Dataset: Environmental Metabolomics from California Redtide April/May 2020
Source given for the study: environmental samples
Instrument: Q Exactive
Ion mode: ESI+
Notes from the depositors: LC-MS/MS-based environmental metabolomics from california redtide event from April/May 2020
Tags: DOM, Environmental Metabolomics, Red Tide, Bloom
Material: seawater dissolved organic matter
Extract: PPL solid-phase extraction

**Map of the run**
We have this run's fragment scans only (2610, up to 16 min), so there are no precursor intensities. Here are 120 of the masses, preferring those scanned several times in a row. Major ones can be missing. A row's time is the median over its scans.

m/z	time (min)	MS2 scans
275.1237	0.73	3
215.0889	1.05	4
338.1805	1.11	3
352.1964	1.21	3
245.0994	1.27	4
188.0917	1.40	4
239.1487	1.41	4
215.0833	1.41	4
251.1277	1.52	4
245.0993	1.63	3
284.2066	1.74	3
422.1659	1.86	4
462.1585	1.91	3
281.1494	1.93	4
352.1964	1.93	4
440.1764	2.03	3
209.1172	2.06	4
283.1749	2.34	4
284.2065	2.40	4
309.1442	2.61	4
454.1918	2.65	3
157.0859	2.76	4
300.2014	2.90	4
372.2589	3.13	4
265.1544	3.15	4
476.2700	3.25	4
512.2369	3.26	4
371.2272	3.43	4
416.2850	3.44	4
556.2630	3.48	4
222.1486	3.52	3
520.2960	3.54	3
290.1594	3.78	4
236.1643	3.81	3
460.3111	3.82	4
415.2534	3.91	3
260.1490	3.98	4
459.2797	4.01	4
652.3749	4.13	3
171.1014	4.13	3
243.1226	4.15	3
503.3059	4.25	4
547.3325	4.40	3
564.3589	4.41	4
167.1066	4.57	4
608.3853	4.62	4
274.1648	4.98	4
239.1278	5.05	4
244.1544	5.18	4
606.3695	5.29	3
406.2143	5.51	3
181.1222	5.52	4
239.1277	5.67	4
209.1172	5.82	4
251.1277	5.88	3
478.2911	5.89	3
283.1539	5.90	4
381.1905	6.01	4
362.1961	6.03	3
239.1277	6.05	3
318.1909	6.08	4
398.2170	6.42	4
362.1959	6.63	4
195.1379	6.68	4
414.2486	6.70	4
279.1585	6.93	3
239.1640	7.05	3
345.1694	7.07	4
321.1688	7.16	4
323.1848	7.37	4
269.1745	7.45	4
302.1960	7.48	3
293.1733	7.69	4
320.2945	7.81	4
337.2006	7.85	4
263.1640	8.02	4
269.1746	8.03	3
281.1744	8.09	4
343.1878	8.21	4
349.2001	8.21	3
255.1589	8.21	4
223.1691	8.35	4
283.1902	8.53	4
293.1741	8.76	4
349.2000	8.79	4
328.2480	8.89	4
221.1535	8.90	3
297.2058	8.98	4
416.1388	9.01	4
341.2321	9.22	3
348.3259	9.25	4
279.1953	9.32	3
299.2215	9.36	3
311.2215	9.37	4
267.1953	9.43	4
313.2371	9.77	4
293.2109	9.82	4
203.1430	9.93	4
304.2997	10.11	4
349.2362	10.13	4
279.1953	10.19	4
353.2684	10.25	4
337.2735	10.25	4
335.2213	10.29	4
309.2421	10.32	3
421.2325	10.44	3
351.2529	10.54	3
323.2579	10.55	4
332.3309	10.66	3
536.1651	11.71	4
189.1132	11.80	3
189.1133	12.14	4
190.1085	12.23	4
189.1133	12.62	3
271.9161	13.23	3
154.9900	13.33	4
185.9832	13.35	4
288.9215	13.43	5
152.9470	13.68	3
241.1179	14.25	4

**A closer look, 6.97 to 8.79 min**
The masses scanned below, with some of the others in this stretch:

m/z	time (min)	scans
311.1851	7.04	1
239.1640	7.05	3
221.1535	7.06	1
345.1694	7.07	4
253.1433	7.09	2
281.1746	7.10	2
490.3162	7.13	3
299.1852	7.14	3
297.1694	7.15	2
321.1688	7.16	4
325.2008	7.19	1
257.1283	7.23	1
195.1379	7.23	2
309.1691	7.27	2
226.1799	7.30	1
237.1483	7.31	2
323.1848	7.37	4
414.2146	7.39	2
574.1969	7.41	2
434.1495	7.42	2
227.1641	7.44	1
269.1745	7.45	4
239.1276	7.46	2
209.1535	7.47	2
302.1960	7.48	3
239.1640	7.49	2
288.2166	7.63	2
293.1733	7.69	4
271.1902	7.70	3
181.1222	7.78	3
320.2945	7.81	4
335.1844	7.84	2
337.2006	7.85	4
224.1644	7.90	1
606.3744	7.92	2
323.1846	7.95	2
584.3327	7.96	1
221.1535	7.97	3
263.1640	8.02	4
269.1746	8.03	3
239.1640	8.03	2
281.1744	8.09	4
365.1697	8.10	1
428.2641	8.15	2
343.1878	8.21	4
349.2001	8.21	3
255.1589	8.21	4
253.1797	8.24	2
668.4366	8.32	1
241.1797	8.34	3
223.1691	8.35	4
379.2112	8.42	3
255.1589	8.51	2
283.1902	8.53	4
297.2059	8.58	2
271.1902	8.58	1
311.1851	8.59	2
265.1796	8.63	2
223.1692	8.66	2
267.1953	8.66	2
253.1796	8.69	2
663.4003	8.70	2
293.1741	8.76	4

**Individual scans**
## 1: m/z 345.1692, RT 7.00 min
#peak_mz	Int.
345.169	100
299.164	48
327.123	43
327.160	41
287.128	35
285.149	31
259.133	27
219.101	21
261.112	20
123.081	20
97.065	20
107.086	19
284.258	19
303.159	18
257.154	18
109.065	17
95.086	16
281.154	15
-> Ion formula C20H25O5+; adduct and structure open. Estimated probability 0.99.
Annotated peaks: 95.086 = C7H11+ | 97.065 = C6H9O+ | 107.086 = C8H11+ | 109.065 = C7H9O+ | 219.101 = C13H15O3+ | 257.154 = C17H21O2+ | 259.133 = C16H19O3+ | 261.112 = C15H17O4+ | 281.154 = C19H21O2+ | 285.149 = C18H21O3+ | 287.128 = C17H19O4+ | 299.164 = C19H23O3+ | 327.160 = C20H23O4+ | 345.169 = precursor

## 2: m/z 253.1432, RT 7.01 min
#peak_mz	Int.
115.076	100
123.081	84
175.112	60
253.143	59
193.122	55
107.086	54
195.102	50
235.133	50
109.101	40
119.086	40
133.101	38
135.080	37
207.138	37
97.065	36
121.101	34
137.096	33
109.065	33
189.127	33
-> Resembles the [M+H-H2O]+ spectrum of artemisinin (CC1CCC2C(C)C(=O)OC3OC4(C)CCC1C32OO4, m/z 265.1434); the precursor differs by -C. Ion formula C14H21O4+. The link is tentative.
Annotated peaks: 97.065 = C6H9O+ | 107.086 = C8H11+ | 109.065 = C7H9O+ | 109.101 = C8H13+ | 119.086 = C9H11+ | 175.112 = C12H15O+ | 189.127 = C13H17O+ | 193.122 = C12H17O2+ | 195.102 = C11H15O3+ | 207.138 = C13H19O2+ | 235.133 = C14H19O3+ | 253.143 = precursor

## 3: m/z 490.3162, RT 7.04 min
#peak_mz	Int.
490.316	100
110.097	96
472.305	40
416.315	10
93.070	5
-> Ion formula C28H44NO6+; adduct and structure open. Estimated probability 1.00.
Possible structures for C28H43NO6 [M+H]+ (probability): 0.14 Borrelidin, CC1CC(C)CC(C)C(O)C(C#N)=CC=CCC(C2CCCC2C(=O)O)OC(=O)CC(O)C(C)C1 | 0.86 none of these
Annotated peaks: 93.070 = C7H9+ | 110.097 = C7H12N+ | 490.316 = precursor

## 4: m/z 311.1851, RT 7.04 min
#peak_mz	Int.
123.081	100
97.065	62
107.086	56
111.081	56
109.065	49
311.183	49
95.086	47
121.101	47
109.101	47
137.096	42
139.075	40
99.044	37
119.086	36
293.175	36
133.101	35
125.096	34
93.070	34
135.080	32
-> Ion formula C17H27O5+; adduct and structure open. Estimated probability 0.93.
Annotated peaks: 93.070 = C7H9+ | 95.086 = C7H11+ | 97.065 = C6H9O+ | 99.044 = C5H7O2+ | 107.086 = C8H11+ | 109.065 = C7H9O+ | 109.101 = C8H13+ | 111.081 = C7H11O+ | 119.086 = C9H11+ | 125.096 = C8H13O+ | 139.075 = C8H11O2+ | 311.183 = precursor

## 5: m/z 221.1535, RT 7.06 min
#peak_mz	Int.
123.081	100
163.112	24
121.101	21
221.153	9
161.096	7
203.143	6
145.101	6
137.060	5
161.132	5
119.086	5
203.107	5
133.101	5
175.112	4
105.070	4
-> Ion formula C14H21O2+; adduct and structure open. Estimated probability 1.00.
Annotated peaks: 105.070 = C8H9+ | 119.086 = C9H11+ | 137.060 = C8H9O2+ | 161.096 = C11H13O+ | 161.132 = C12H17+ | 163.112 = C11H15O+ | 175.112 = C12H15O+ | 203.143 = C14H19O+ | 221.153 = precursor

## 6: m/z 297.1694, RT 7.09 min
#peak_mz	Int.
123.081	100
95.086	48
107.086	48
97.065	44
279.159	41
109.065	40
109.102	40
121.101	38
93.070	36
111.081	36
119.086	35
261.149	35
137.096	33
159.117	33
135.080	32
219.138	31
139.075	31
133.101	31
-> Ion formula C16H25O5+; adduct and structure open. Estimated probability 0.97.
Annotated peaks: 93.070 = C7H9+ | 95.086 = C7H11+ | 97.065 = C6H9O+ | 107.086 = C8H11+ | 109.065 = C7H9O+ | 109.102 = C8H13+ | 111.081 = C7H11O+ | 119.086 = C9H11+ | 139.075 = C8H11O2+ | 159.117 = C12H15+ | 219.138 = C14H19O2+ | 261.149 = C16H21O3+ | 279.159 = C16H23O4+

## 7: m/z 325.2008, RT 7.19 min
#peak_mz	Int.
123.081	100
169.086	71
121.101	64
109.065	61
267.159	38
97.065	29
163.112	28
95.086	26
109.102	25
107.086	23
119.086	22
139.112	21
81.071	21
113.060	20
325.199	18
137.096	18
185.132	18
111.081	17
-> Ion formula C18H29O5+; adduct and structure open. Estimated probability 0.99.
Annotated peaks: 81.071 = C6H9+ | 95.086 = C7H11+ | 97.065 = C6H9O+ | 107.086 = C8H11+ | 109.065 = C7H9O+ | 109.102 = C8H13+ | 111.081 = C7H11O+ | 113.060 = C6H9O2+ | 119.086 = C9H11+ | 139.112 = C9H15O+ | 163.112 = C11H15O+ | 169.086 = C9H13O3+ | 325.199 = precursor

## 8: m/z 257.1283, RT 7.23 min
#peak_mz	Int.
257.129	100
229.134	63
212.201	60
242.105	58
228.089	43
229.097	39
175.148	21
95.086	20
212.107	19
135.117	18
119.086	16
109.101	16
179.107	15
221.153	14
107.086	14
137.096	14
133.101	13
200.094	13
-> Ion formula C15H17N2O2+; adduct and structure open. Estimated probability 1.00.
Annotated peaks: 95.086 = C7H11+ | 107.086 = C8H11+ | 109.101 = C8H13+ | 119.086 = C9H11+ | 179.107 = C11H15O2+ | 212.107 = C14H14NO+ | 229.097 = C13H13N2O2+ | 229.134 = C14H17N2O+ | 242.105 = C14H14N2O2+• | 257.129 = precursor

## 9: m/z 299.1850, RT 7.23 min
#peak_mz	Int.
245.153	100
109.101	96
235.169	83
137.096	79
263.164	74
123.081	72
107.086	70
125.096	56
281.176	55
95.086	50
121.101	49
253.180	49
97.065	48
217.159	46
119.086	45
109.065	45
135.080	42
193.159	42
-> Ion formula C16H27O5+; adduct and structure open. Estimated probability 0.99.
Annotated peaks: 95.086 = C7H11+ | 97.065 = C6H9O+ | 107.086 = C8H11+ | 109.065 = C7H9O+ | 109.101 = C8H13+ | 119.086 = C9H11+ | 125.096 = C8H13O+ | 193.159 = C13H21O+ | 217.159 = C15H21O+ | 235.169 = C15H23O2+ | 245.153 = C16H21O2+ | 253.180 = C15H25O3+ | 263.164 = C16H23O3+ | 281.176 = C16H25O4+

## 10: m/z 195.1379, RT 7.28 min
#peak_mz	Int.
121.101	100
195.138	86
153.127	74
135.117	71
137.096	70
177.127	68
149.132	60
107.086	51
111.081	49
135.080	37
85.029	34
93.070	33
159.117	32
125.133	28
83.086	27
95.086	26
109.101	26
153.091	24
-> Ion formula C12H19O2+; adduct and structure open. Estimated probability 1.00.
Annotated peaks: 83.086 = C6H11+ | 85.029 = C4H5O2+ | 93.070 = C7H9+ | 95.086 = C7H11+ | 107.086 = C8H11+ | 109.101 = C8H13+ | 111.081 = C7H11O+ | 125.133 = C9H17+ | 135.117 = C10H15+ | 149.132 = C11H17+ | 153.091 = C9H13O2+ | 153.127 = C10H17O+ | 159.117 = C12H15+ | 177.127 = C12H17O+ | 195.138 = precursor

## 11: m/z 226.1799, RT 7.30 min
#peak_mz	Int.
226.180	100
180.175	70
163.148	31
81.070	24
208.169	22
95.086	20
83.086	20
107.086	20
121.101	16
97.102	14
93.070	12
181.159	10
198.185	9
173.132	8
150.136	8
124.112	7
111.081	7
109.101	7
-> Ion formula C13H24NO2+; adduct and structure open. Estimated probability 0.99.
Annotated peaks: 81.070 = C6H9+ | 83.086 = C6H11+ | 93.070 = C7H9+ | 95.086 = C7H11+ | 97.102 = C7H13+ | 107.086 = C8H11+ | 109.101 = C8H13+ | 111.081 = C7H11O+ | 124.112 = C8H14N+ | 163.148 = C12H19+ | 173.132 = C13H17+ | 180.175 = C12H22N+ | 181.159 = C12H21O+ | 198.185 = C12H24NO+ | 208.169 = C13H22NO+ | 226.180 = precursor

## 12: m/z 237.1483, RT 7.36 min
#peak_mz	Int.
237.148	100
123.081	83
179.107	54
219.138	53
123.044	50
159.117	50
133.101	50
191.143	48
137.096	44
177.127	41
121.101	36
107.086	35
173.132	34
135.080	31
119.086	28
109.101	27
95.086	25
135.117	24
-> Ion formula C14H21O3+; adduct and structure open. Estimated probability 1.00.
Possible structures for C14H20O3 [M+H]+ (probability): 0.19 CC(=O)C=C(C)C12OOC(C=C1C)CC2(C)C | 0.81 none of these
Annotated peaks: 95.086 = C7H11+ | 107.086 = C8H11+ | 109.101 = C8H13+ | 119.086 = C9H11+ | 123.044 = C7H7O2+ | 135.117 = C10H15+ | 159.117 = C12H15+ | 173.132 = C13H17+ | 177.127 = C12H17O+ | 179.107 = C11H15O2+ | 191.143 = C13H19O+ | 219.138 = C14H19O2+ | 237.148 = precursor

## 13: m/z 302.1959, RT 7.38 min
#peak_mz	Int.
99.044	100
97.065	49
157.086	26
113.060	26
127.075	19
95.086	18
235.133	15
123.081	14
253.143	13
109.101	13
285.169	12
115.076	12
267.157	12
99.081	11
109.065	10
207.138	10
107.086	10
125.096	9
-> Ion formula C15H28NO5+; adduct and structure open. Estimated probability 0.98.
Annotated peaks: 95.086 = C7H11+ | 97.065 = C6H9O+ | 99.044 = C5H7O2+ | 99.081 = C6H11O+ | 107.086 = C8H11+ | 109.065 = C7H9O+ | 109.101 = C8H13+ | 113.060 = C6H9O2+ | 115.076 = C6H11O2+ | 125.096 = C8H13O+ | 127.075 = C7H11O2+ | 157.086 = C8H13O3+ | 207.138 = C13H19O2+ | 235.133 = C14H19O3+ | 253.143 = C14H21O4+

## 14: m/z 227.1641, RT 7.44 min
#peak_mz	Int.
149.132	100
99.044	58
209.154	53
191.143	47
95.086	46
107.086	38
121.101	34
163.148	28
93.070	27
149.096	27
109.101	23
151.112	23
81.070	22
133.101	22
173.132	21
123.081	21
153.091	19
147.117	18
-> Ion formula C13H23O3+; adduct and structure open. Estimated probability 1.00.
Annotated peaks: 81.070 = C6H9+ | 93.070 = C7H9+ | 95.086 = C7H11+ | 99.044 = C5H7O2+ | 107.086 = C8H11+ | 109.101 = C8H13+ | 147.117 = C11H15+ | 149.096 = C10H13O+ | 149.132 = C11H17+ | 151.112 = C10H15O+ | 153.091 = C9H13O2+ | 163.148 = C12H19+ | 173.132 = C13H17+ | 191.143 = C13H19O+ | 209.154 = C13H21O2+

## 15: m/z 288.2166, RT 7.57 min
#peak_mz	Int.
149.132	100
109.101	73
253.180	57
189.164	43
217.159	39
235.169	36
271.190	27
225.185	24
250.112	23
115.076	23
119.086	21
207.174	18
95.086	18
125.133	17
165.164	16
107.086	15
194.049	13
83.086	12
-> Ion C15H30NO4+, likely [M+NH4]+ of C15H26O4; structure open. Estimated probability 0.98.
Annotated peaks: 83.086 = C6H11+ | 95.086 = C7H11+ | 107.086 = C8H11+ | 109.101 = C8H13+ | 115.076 = C6H11O2+ | 119.086 = C9H11+ | 125.133 = C9H17+ | 149.132 = C11H17+ | 165.164 = C12H21+ | 189.164 = C14H21+ | 207.174 = C14H23O+ | 217.159 = C15H21O+ | 225.185 = C14H25O2+ | 235.169 = C15H23O2+

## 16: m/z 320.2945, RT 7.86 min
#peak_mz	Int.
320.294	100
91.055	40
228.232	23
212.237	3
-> Ion C21H38NO+, likely [M]+ of C21H38NO; structure open. Estimated probability 0.90.
Possible structures for C21H38NO [M]+ (probability): 0.48 benzyl-(12-hydroxydodecyl)-dimethylazanium, C[N+](C)(CCCCCCCCCCCCO)Cc1ccccc1 | 0.12 benzyl-(2-hydroxydodecyl)-dimethylazanium, CCCCCCCCCCC(O)C[N+](C)(C)Cc1ccccc1 | 0.10 benzyl-(11-hydroxydodecyl)-dimethylazanium, CC(O)CCCCCCCCCC[N+](C)(C)Cc1ccccc1 | 0.30 none of these
Annotated peaks: 91.055 = C7H7+ | 212.237 = C14H30N+ | 228.232 = C14H30NO+ | 320.294 = precursor

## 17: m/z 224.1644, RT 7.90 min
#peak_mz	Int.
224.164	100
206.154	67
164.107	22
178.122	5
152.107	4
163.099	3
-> Ion formula C13H22NO2+; adduct and structure open. Estimated probability 1.00.
Annotated peaks: 152.107 = C9H14NO+ | 164.107 = C10H14NO+ | 206.154 = C13H20NO+ | 224.164 = precursor

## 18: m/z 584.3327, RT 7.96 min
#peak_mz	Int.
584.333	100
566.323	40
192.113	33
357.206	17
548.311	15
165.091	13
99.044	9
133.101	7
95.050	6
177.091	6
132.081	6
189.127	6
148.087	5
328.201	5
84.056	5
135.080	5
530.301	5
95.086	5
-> Ion formula C32H46N3O7+; adduct and structure open. Estimated probability 0.93.
Possible structures for C32H45N3O7 [M+H]+ (probability): 0.10 CCNC(CCC1=CCNC(N)=C1)COc1cc(C2CC(O)CC(CCc3ccc(O)c(OC)c3)O2)cc(OC)c1O | 0.90 none of these
Annotated peaks: 84.056 = C3H6N3+ | 95.050 = C6H7O+ | 95.086 = C7H11+ | 99.044 = C5H7O2+ | 132.081 = C9H10N+ | 148.087 = C8H10N3+ | 165.091 = C10H13O2+ | 177.091 = C11H13O2+ | 189.127 = C13H17O+ | 192.113 = C10H14N3O+ | 328.201 = C16H28N2O5+• | 357.206 = C20H27N3O3+• | 530.301 = C32H40N3O4+ | 566.323 = C32H44N3O6+ | 584.333 = precursor

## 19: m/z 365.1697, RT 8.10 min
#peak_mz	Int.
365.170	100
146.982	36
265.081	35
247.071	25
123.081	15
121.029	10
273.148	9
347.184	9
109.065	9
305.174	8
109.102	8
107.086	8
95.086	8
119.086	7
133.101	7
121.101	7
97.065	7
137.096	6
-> Ion C14H31NaO7P+, likely [M+Na]+ of C14H31O7P; structure open. Estimated probability 0.96.
Possible structures for C14H31O7P [M+Na]+ (probability): 0.47 bis(2-butoxyethyl) 2-hydroxyethyl phosphate, CCCCOCCOP(=O)(OCCO)OCCOCCCC | 0.53 none of these
Annotated peaks: 95.086 = C7H11+ | 97.065 = C6H9O+ | 107.086 = C8H11+ | 109.065 = C7H9O+ | 109.102 = C8H13+ | 119.086 = C9H11+ | 121.029 = C7H5O2+ | 146.982 = C2H5NaO4P+ | 247.071 = C8H17NaO5P+ | 265.081 = C8H19NaO6P+ | 365.170 = precursor

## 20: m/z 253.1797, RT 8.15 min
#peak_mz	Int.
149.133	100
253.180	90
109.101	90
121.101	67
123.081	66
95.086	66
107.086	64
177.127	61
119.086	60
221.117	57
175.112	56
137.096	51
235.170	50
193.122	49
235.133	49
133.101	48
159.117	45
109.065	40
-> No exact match. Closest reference: 5-hydroxyculmorin, CC1(C)C(O)CCC2(C)C3C(O)CC2(C)C(O)C31 ([M+H-H2O]+ 237.1849), shifted by +15.9949 (+O). That gives C15H25O3+. The link is tentative.
Annotated peaks: 95.086 = C7H11+ | 107.086 = C8H11+ | 109.065 = C7H9O+ | 109.101 = C8H13+ | 119.086 = C9H11+ | 149.133 = C11H17+ | 159.117 = C12H15+ | 175.112 = C12H15O+ | 177.127 = C12H17O+ | 235.170 = C15H23O2+ | 253.180 = precursor

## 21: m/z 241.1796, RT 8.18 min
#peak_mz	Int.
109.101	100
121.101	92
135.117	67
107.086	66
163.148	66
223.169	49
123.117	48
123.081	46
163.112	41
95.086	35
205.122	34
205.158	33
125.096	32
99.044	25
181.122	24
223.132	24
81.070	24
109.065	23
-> Ion C14H25O3+, likely [M+H]+ of C14H24O3; structure open. Estimated probability 0.94.
Annotated peaks: 81.070 = C6H9+ | 95.086 = C7H11+ | 99.044 = C5H7O2+ | 107.086 = C8H11+ | 109.065 = C7H9O+ | 109.101 = C8H13+ | 123.117 = C9H15+ | 125.096 = C8H13O+ | 135.117 = C10H15+ | 163.112 = C11H15O+ | 163.148 = C12H19+ | 181.122 = C11H17O2+ | 205.158 = C14H21O+

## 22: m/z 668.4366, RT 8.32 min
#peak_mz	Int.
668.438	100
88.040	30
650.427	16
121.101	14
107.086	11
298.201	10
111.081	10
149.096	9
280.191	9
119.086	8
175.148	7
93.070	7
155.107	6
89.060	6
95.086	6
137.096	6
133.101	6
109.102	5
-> Ion formula C36H62NO10+; adduct and structure open. Estimated probability 0.99.
Annotated peaks: 88.040 = C3H6NO2+ | 93.070 = C7H9+ | 95.086 = C7H11+ | 107.086 = C8H11+ | 109.102 = C8H13+ | 111.081 = C7H11O+ | 119.086 = C9H11+ | 149.096 = C10H13O+ | 155.107 = C9H15O2+ | 175.148 = C13H19+ | 280.191 = C16H26NO3+ | 298.201 = C16H28NO4+ | 650.427 = C36H60NO9+ | 668.438 = precursor

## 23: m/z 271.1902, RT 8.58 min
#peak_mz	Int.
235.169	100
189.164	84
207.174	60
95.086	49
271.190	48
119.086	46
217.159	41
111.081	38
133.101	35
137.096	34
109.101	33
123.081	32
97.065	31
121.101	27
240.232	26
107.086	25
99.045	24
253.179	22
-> Ion C15H27O4+, likely [M+H]+ of C15H26O4; structure open. Estimated probability 0.88.
Annotated peaks: 95.086 = C7H11+ | 97.065 = C6H9O+ | 99.045 = C5H7O2+ | 107.086 = C8H11+ | 109.101 = C8H13+ | 111.081 = C7H11O+ | 119.086 = C9H11+ | 189.164 = C14H21+ | 207.174 = C14H23O+ | 217.159 = C15H21O+ | 235.169 = C15H23O2+ | 271.190 = precursor

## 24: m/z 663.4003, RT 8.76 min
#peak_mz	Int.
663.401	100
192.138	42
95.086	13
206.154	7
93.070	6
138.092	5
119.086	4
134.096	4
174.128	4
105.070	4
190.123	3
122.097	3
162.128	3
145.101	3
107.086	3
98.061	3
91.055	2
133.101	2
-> Low-mass fragments fit 162.128 C11H16N+, 138.092 C8H12NO+, 134.096 C9H12N+, 122.097 C8H12N+, 119.086 C9H11+, 107.086 C8H11+, 105.070 C8H9+, 98.061 C5H8NO+, 95.086 C7H11+, 93.070 C7H9+, 91.055 C7H7+.

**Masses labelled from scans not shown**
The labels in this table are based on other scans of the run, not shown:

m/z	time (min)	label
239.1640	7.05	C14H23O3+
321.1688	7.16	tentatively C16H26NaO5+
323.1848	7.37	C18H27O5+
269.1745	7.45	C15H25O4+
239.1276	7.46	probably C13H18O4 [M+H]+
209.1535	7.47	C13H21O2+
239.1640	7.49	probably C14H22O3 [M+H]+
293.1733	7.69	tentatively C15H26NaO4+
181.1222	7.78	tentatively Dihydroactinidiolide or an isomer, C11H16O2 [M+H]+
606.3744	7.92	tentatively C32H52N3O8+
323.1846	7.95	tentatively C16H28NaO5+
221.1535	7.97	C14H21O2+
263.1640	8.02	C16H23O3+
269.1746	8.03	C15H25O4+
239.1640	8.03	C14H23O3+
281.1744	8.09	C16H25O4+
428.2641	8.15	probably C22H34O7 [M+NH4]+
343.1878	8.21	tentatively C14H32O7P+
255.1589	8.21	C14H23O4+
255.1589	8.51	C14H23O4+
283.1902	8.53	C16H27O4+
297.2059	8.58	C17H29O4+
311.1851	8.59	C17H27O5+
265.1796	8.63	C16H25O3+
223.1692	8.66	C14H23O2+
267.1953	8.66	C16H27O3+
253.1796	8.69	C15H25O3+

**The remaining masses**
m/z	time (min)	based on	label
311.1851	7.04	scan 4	C17H27O5+
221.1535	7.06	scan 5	C14H21O2+
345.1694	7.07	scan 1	C20H25O5+
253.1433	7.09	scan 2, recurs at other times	C14H21O4+ (perhaps background, or a peak's tail)
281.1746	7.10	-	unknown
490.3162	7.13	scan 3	C28H44NO6+
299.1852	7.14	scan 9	C16H27O5+
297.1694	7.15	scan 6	C16H25O5+
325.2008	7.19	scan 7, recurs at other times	C18H29O5+ (perhaps background, or a peak's tail)
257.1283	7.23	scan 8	C15H17N2O2+
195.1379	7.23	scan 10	C12H19O2+
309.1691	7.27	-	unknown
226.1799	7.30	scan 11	C13H24NO2+
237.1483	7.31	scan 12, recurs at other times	C14H21O3+ (perhaps background, or a peak's tail)
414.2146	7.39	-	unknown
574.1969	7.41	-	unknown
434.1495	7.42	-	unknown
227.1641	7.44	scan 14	C13H23O3+
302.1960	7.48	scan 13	C15H28NO5+
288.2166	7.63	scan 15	probably C15H26O4 [M+NH4]+
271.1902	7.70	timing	probably [M+H]+ of the molecule that gives 288.2166 (C15H26O4)
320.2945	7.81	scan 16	probably C21H38NO [M]+
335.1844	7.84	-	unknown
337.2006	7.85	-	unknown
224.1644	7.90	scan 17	C13H22NO2+
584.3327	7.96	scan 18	C32H46N3O7+
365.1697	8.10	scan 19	probably C14H31O7P [M+Na]+
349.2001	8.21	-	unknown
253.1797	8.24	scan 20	C15H25O3+
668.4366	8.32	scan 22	C36H62NO10+
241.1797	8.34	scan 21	probably C14H24O3 [M+H]+
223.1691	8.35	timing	probably [M+H-H2O]+ of the molecule that gives 241.1797 (C14H24O3)
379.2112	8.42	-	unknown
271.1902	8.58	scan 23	probably C15H26O4 [M+H]+
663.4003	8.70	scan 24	unknown
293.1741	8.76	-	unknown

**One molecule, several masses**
- At 7.63 min, 2 masses probably come from one molecule, C15H26O4: 288.2166 [M+NH4]+ and 271.1902 [M+H]+.
- At 8.34 min, 2 masses probably come from one molecule, C14H24O3: 241.1797 [M+H]+ and 223.1691 [M+H-H2O]+.